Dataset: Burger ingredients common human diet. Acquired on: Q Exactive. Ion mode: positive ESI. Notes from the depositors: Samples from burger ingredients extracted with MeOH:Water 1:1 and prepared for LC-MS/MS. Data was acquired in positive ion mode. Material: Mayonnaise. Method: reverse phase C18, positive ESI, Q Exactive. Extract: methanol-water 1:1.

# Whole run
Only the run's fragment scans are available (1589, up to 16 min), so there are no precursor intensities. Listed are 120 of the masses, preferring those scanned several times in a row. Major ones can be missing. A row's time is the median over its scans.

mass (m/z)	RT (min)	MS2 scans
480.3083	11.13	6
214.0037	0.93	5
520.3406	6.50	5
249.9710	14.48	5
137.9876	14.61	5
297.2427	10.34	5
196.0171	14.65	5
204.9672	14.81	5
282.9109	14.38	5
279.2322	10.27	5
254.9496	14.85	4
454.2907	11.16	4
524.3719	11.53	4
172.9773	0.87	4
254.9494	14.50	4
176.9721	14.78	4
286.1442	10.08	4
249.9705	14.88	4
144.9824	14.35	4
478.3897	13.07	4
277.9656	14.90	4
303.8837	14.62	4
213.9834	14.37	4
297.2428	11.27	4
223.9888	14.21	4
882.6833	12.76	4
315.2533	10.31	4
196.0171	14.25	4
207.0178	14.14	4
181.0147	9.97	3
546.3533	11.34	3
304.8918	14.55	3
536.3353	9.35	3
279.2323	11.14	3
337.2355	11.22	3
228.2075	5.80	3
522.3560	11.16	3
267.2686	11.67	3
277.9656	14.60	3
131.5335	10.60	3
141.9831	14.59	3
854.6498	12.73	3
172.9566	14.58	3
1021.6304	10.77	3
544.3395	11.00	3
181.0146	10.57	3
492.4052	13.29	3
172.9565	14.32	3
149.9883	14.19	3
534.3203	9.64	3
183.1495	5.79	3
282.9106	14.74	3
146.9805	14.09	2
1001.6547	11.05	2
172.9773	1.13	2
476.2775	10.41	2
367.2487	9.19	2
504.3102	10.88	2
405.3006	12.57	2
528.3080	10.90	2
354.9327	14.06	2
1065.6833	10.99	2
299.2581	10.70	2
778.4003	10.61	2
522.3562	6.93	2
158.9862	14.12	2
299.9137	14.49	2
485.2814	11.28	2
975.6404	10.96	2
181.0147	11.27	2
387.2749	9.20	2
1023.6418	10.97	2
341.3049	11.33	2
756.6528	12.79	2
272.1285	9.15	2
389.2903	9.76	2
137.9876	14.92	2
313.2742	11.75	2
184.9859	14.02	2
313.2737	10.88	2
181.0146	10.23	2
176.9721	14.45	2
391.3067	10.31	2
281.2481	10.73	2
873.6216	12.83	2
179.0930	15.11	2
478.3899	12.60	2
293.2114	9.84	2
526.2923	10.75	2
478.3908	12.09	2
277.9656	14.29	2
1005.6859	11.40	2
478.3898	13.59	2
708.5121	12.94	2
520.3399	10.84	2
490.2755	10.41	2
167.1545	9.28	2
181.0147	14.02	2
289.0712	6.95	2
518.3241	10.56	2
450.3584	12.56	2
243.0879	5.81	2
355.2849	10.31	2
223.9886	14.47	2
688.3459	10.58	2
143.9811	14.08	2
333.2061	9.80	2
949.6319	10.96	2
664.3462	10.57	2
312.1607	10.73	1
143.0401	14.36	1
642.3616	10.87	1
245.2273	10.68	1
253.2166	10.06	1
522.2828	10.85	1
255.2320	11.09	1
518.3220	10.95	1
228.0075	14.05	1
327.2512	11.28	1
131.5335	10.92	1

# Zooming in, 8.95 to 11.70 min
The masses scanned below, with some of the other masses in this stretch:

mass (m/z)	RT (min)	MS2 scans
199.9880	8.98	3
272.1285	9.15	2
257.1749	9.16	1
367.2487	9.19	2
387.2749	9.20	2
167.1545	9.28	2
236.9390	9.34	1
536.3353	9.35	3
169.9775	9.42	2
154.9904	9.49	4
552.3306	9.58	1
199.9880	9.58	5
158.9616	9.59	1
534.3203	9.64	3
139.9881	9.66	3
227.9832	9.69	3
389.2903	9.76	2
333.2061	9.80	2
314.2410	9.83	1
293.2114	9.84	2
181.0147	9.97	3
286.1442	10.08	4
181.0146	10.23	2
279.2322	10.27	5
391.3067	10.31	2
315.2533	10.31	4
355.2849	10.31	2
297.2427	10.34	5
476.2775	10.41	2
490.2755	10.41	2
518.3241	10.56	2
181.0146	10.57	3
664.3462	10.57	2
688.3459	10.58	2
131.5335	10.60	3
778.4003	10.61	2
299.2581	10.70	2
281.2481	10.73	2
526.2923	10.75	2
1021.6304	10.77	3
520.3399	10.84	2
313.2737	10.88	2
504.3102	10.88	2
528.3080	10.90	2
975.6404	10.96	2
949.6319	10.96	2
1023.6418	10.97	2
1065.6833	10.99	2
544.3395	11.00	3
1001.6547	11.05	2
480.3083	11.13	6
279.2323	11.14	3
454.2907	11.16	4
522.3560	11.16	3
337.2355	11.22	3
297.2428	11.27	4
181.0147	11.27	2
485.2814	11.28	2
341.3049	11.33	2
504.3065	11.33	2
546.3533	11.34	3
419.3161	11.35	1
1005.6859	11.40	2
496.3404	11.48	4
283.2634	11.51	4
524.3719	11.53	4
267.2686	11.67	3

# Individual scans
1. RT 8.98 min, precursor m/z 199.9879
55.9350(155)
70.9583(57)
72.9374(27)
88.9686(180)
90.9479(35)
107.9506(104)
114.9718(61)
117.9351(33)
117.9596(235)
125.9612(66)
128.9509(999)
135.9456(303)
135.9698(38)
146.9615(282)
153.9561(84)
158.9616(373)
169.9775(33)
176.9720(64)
Reads as inorganic or metal-containing ion.

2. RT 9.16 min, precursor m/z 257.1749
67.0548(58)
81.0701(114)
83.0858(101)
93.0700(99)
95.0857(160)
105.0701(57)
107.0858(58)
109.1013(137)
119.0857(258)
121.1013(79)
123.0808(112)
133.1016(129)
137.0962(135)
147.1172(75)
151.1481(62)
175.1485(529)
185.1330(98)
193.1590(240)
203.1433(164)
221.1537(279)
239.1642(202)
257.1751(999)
Tentatively the lipid FA 14:2;O2 (C14H24O4, [M+H]+).
Annotated peaks:
m/z 67.0548 C5H7+
m/z 81.0701 C6H9+
m/z 83.0858 C6H11+
m/z 93.0700 C7H9+
m/z 95.0857 C7H11+
m/z 105.0701 C8H9+
m/z 107.0858 C8H11+
m/z 109.1013 C8H13+
m/z 119.0857 C9H11+
m/z 121.1013 C9H13+
m/z 123.0808 C8H11O+
m/z 133.1016 C10H13+
m/z 137.0962 C9H13O+
m/z 147.1172 C11H15+
m/z 151.1481 C11H19+
m/z 175.1485 C13H19+
m/z 185.1330 C14H17+
m/z 193.1590 C13H21O+
m/z 203.1433 C14H19O+
m/z 221.1537 C14H21O2+
m/z 239.1642 C14H23O3+
m/z 257.1751 precursor

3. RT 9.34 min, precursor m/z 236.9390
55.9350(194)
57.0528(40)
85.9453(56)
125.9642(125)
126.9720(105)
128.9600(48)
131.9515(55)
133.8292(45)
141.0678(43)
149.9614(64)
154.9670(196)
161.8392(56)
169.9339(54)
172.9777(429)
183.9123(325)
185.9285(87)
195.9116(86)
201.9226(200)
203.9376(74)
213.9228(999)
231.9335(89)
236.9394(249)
Reads as inorganic or metal-containing ion.

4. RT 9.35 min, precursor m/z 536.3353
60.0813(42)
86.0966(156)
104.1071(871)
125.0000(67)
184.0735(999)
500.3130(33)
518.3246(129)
Tentatively the lipid LPC 18:2;O (C26H50NO8P, [M+H]+).
Annotated peaks:
m/z 60.0813 C3H10N+
m/z 86.0966 C5H12N+
m/z 104.1071 C5H14NO+
m/z 125.0000 C2H6O4P+
m/z 184.0735 C5H15NO4P+
m/z 518.3246 C26H49NO7P+

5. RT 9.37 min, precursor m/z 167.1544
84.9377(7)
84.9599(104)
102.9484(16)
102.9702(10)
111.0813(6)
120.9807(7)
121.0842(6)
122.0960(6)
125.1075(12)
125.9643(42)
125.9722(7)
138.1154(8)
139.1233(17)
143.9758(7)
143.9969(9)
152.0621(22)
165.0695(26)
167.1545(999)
Tentative composition C10H19N2+. This spectrum alone may not be enough to confirm it.

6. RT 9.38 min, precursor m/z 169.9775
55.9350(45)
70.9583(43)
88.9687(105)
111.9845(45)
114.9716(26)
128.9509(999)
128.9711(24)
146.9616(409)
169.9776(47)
Reads as inorganic or metal-containing ion.

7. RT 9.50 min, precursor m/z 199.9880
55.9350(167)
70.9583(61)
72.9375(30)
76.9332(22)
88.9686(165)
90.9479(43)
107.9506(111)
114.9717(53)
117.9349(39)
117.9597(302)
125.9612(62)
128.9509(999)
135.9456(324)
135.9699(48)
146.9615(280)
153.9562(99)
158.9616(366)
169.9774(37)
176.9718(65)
Reads as inorganic or metal-containing ion.

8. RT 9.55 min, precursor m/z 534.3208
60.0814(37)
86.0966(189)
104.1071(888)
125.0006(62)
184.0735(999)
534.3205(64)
Likely the lipid PC 18:2 (C26H48NO8P, [M+H]+).
Annotated peaks:
m/z 86.0966 C5H12N+
m/z 104.1071 C5H14NO+
m/z 125.0006 C2H6O4P+
m/z 184.0735 C5H15NO4P+
m/z 534.3205 precursor

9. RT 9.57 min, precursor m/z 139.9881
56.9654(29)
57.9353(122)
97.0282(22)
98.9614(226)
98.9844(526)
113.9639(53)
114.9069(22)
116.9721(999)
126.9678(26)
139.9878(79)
Reads as inorganic or metal-containing ion.

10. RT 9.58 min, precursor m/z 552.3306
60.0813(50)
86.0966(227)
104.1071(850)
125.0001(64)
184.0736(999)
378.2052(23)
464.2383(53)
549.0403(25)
Tentatively the lipid LPC 18:2;O2 (C26H50NO9P, [M+H]+).
Annotated peaks:
m/z 60.0813 C3H10N+
m/z 86.0966 C5H12N+
m/z 104.1071 C5H14NO+
m/z 125.0001 C2H6O4P+
m/z 184.0736 C5H15NO4P+

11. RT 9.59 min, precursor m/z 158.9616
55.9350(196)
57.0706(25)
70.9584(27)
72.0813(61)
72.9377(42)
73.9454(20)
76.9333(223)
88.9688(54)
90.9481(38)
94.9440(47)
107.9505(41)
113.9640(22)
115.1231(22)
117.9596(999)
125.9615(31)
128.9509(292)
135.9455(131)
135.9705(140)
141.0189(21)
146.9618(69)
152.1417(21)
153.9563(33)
Reads as salt cluster ion.

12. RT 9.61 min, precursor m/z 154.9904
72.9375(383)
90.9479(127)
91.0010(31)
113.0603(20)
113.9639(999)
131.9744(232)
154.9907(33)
Reads as inorganic or metal-containing ion.

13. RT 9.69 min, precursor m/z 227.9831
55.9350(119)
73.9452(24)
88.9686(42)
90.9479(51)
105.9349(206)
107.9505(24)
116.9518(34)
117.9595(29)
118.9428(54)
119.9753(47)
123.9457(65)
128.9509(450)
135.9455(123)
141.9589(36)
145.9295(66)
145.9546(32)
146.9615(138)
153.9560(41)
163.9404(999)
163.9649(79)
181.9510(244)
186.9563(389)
Reads as inorganic or metal-containing ion.

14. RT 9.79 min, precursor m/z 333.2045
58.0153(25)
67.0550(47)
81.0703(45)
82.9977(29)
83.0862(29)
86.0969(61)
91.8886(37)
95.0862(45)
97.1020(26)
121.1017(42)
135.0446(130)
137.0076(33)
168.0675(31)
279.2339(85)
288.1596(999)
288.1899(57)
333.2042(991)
The ion is C18H30NaO4+. Another ion of the same compound would help confirm this.

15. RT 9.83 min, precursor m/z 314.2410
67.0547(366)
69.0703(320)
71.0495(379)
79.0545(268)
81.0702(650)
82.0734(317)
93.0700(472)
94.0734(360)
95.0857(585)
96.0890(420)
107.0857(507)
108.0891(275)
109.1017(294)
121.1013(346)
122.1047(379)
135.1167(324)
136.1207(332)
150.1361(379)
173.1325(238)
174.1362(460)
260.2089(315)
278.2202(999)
The ion is C18H33O4+. The selected precursor is its M+1 isotope peak.

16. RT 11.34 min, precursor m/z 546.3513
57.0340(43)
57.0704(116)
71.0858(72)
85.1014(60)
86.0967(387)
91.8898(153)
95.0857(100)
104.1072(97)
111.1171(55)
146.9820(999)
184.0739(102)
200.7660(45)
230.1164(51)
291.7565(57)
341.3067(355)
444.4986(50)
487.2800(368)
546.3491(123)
The ion is C26H54NNaO7P+. Class: Glycerophospholipids.
Annotated peaks:
m/z 57.0340 C3H5O+
m/z 57.0704 C4H9+
m/z 71.0858 C5H11+
m/z 85.1014 C6H13+
m/z 86.0967 C5H12N+
m/z 95.0857 C7H11+
m/z 104.1072 C5H14NO+
m/z 111.1171 C8H15+
m/z 146.9820 C2H5NaO4P+
m/z 487.2800 C23H45NaO7P+
m/z 546.3491 precursor

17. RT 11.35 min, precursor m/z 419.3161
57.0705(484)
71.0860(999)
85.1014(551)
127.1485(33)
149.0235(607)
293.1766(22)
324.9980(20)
[M+H]+, C26H42O4, CC(C)CCCCCCOC(=O)c1ccccc1C(=O)OCCCCCCC(C)C, Diisononyl phthalate [level 2] Isomers are not excluded. (Benzenoids / Benzene and substituted derivatives).
Annotated peaks:
m/z 57.0705 C4H9+
m/z 71.0860 C5H11+
m/z 85.1014 C6H13+
m/z 149.0235 C8H5O3+

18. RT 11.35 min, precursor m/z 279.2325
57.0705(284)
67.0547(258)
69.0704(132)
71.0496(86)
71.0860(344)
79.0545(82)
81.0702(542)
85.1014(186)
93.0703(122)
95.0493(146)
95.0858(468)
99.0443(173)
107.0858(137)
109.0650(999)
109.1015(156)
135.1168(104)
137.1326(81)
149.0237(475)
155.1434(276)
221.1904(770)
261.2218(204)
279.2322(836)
The ion is C18H31O2+.
Annotated peaks:
m/z 57.0705 C4H9+
m/z 67.0547 C5H7+
m/z 69.0704 C5H9+
m/z 71.0496 C4H7O+
m/z 71.0860 C5H11+
m/z 79.0545 C6H7+
m/z 81.0702 C6H9+
m/z 85.1014 C6H13+
m/z 93.0703 C7H9+
m/z 95.0493 C6H7O+
m/z 95.0858 C7H11+
m/z 99.0443 C5H7O2+
m/z 107.0858 C8H11+
m/z 109.0650 C7H9O+
m/z 109.1015 C8H13+
m/z 135.1168 C10H15+
m/z 137.1326 C10H17+
m/z 155.1434 C10H19O+
m/z 221.1904 C15H25O+
m/z 261.2218 C18H29O+
m/z 279.2322 precursor

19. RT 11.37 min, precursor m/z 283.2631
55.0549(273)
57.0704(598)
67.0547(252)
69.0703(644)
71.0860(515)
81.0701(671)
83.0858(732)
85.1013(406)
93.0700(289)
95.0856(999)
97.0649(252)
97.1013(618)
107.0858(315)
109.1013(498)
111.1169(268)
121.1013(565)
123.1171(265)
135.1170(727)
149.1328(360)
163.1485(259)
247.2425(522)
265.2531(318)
Likely formula C18H34O2 ([M+H]+, ion C18H35O2+).
Annotated peaks:
m/z 55.0549 C4H7+
m/z 57.0704 C4H9+
m/z 67.0547 C5H7+
m/z 69.0703 C5H9+
m/z 71.0860 C5H11+
m/z 81.0701 C6H9+
m/z 83.0858 C6H11+
m/z 85.1013 C6H13+
m/z 93.0700 C7H9+
m/z 95.0856 C7H11+
m/z 97.0649 C6H9O+
m/z 97.1013 C7H13+
m/z 107.0858 C8H11+
m/z 109.1013 C8H13+
m/z 111.1169 C8H15+
m/z 121.1013 C9H13+
m/z 123.1171 C9H15+
m/z 135.1170 C10H15+
m/z 149.1328 C11H17+
m/z 247.2425 C18H31+
m/z 265.2531 C18H33O+

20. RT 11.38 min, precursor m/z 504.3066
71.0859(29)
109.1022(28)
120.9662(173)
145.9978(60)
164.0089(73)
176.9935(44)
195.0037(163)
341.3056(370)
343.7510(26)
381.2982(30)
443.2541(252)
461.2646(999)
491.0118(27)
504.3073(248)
[M+Na]+ of LPE 18:0, C23H48NO7P; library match, given at the level the spectrum supports. The spectrum gives chain length, not branching or attachment site. (lysophosphatidylethanolamine).
Annotated peaks:
m/z 145.9978 C2H6NNaO3P+
m/z 164.0089 C2H8NNaO4P+
m/z 176.9935 C3H7NaO5P+
m/z 195.0037 C3H9NaO6P+
m/z 341.3056 C21H41O3+
m/z 381.2982 C21H42NaO4+
m/z 443.2541 C21H41NaO6P+
m/z 461.2646 C21H43NaO7P+
m/z 504.3073 precursor

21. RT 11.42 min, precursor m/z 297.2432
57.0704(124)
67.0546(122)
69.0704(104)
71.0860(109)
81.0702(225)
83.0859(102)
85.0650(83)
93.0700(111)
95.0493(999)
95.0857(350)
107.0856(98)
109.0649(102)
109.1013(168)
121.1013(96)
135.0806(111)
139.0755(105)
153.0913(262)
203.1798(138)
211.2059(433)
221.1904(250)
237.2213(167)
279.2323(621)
The ion is C18H33O3+.
Annotated peaks:
m/z 57.0704 C4H9+
m/z 67.0546 C5H7+
m/z 69.0704 C5H9+
m/z 71.0860 C5H11+
m/z 81.0702 C6H9+
m/z 83.0859 C6H11+
m/z 85.0650 C5H9O+
m/z 93.0700 C7H9+
m/z 95.0493 C6H7O+
m/z 95.0857 C7H11+
m/z 107.0856 C8H11+
m/z 109.0649 C7H9O+
m/z 109.1013 C8H13+
m/z 121.1013 C9H13+
m/z 135.0806 C9H11O+
m/z 139.0755 C8H11O2+
m/z 153.0913 C9H13O2+
m/z 203.1798 C15H23+
m/z 211.2059 C14H27O+
m/z 221.1904 C15H25O+
m/z 237.2213 C16H29O+
m/z 279.2323 C18H31O2+

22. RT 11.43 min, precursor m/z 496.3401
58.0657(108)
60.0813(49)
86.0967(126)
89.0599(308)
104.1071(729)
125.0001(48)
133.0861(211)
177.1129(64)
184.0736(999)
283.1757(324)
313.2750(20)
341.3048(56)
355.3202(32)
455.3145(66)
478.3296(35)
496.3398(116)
[M+H]+ of LPC 16:0, C24H50NO7P (rule-based lipid annotation).
Annotated peaks:
m/z 58.0657 C3H8N+
m/z 60.0813 C3H10N+
m/z 86.0967 C5H12N+
m/z 104.1071 C5H14NO+
m/z 125.0001 C2H6O4P+
m/z 184.0736 C5H15NO4P+
m/z 341.3048 C21H41O3+
m/z 455.3145 C22H48O7P+
m/z 496.3398 precursor

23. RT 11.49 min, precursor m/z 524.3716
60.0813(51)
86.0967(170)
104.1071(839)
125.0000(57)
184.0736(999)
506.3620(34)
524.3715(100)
Fragments are those of a lysophosphatidylcholine. Mass fits LPC 18:0, C26H54NO7P, as [M+H]+.
Annotated peaks:
m/z 60.0813 C3H10N+
m/z 86.0967 C5H12N+
m/z 104.1071 C5H14NO+
m/z 125.0000 C2H6O4P+
m/z 184.0736 C5H15NO4P+
m/z 524.3715 precursor

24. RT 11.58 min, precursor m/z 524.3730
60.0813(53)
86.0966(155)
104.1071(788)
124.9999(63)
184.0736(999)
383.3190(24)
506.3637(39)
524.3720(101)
Lipid: LPC 18:0 (C26H54NO7P, [M+H]+).
Annotated peaks:
m/z 60.0813 C3H10N+
m/z 86.0966 C5H12N+
m/z 104.1071 C5H14NO+
m/z 124.9999 C2H6O4P+
m/z 184.0736 C5H15NO4P+
m/z 524.3720 precursor

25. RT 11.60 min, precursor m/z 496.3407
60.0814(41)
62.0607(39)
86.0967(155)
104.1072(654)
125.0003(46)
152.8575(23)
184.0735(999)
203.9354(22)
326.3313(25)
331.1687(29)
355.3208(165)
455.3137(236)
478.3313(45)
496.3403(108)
The ion is C24H51NO7P+. Class: Glycerophospholipids.
Annotated peaks:
m/z 60.0814 C3H10N+
m/z 86.0967 C5H12N+
m/z 104.1072 C5H14NO+
m/z 125.0003 C2H6O4P+
m/z 184.0735 C5H15NO4P+
m/z 355.3208 C22H43O3+
m/z 455.3137 C22H48O7P+
m/z 478.3313 C24H49NO6P+
m/z 496.3403 precursor

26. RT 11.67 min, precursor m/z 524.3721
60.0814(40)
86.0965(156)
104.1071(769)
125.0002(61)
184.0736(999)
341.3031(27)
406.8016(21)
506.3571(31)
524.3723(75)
Fragments are those of a lysophosphatidylcholine. Mass fits LPC 18:0, C26H54NO7P, as [M+H]+.
Annotated peaks:
m/z 86.0965 C5H12N+
m/z 104.1071 C5H14NO+
m/z 125.0002 C2H6O4P+
m/z 184.0736 C5H15NO4P+
m/z 524.3723 precursor

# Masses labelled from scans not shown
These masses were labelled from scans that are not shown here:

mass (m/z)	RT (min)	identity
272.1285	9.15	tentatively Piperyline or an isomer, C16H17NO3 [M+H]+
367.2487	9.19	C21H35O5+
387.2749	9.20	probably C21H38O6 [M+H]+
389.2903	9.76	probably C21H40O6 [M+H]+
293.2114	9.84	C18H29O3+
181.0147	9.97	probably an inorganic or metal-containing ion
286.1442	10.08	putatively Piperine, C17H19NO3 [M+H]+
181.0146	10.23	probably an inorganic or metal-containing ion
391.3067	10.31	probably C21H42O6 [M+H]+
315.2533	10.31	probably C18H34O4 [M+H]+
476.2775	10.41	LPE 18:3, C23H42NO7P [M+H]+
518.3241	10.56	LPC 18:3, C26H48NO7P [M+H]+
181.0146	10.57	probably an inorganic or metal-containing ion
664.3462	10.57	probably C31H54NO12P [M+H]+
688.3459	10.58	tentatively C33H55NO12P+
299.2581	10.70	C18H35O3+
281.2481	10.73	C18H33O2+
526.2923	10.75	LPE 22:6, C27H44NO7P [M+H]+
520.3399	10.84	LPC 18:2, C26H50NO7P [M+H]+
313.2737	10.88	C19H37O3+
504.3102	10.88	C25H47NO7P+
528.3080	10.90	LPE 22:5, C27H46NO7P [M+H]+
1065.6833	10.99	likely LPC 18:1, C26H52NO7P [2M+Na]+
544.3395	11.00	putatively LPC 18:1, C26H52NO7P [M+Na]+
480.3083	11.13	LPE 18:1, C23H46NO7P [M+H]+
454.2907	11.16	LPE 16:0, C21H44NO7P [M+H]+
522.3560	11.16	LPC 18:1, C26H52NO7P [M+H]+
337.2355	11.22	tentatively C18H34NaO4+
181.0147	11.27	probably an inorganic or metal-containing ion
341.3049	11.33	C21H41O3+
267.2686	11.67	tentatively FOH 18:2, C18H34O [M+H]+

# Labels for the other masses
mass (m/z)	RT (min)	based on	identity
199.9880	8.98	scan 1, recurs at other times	probably an inorganic or metal-containing ion (perhaps background, or a peak's tail)
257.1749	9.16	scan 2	tentatively FA 14:2;O2, C14H24O4 [M+H]+
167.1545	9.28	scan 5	tentatively C10H19N2+
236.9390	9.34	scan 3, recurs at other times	probably an inorganic or metal-containing ion (perhaps background, or a peak's tail)
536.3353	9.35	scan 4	tentatively LPC 18:2;O, C26H50NO8P [M+H]+
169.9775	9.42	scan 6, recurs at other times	probably an inorganic or metal-containing ion (perhaps background, or a peak's tail)
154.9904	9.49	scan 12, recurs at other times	probably an inorganic or metal-containing ion (perhaps background, or a peak's tail)
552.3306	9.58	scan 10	tentatively LPC 18:2;O2, C26H50NO9P [M+H]+
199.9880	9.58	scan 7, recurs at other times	probably an inorganic or metal-containing ion (perhaps background, or a peak's tail)
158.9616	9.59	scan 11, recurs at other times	probably a salt cluster ion (perhaps background, or a peak's tail)
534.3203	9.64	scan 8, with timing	likely PC 18:2, C26H48NO8P [M+H]+, though it may just be [M+H-H2O]+ of the molecule that gives 552.3306 (tentatively LPC 18:2;O2)
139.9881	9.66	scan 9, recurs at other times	probably an inorganic or metal-containing ion (perhaps background, or a peak's tail)
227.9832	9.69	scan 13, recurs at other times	probably an inorganic or metal-containing ion (perhaps background, or a peak's tail)
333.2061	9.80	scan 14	probably C18H30NaO4+
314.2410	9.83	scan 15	perhaps an isotope peak of C18H33O4+
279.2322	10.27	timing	probably [M+H-2H2O]+ of the molecule that gives 315.2533 (C18H34O4)
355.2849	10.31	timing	probably [M+H-2H2O]+ of the molecule that gives 391.3067 (C21H42O6)
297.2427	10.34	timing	probably [M+H-H2O]+ of the molecule that gives 315.2533 (C18H34O4)
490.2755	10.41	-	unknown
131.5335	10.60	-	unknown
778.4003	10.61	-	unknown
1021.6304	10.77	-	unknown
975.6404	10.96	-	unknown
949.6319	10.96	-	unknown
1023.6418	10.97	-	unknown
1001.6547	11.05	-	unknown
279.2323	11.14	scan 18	C18H31O2+
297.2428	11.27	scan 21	C18H33O3+
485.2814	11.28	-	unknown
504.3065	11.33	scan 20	putatively LPE 18:0, C23H48NO7P [M+Na]+
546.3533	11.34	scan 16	C26H54NNaO7P+
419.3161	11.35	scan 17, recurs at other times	putatively Diisononyl phthalate or an isomer, C26H42O4 [M+H]+, usually a lab contaminant (perhaps background, or a peak's tail)
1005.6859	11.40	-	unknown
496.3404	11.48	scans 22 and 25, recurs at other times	LPC 16:0, C24H50NO7P [M+H]+ (perhaps background, or a peak's tail)
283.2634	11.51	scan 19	probably C18H34O2 [M+H]+
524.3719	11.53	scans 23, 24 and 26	LPC 18:0, C26H54NO7P [M+H]+

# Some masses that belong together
- At 10.31 min, 2 masses probably come from one molecule, C21H42O6: 391.3067 [M+H]+ and 355.2849 [M+H-2H2O]+.
- At 10.31 min, 3 masses probably come from one molecule, C18H34O4: 315.2533 [M+H]+, 297.2427 [M+H-H2O]+ and 279.2322 [M+H-2H2O]+.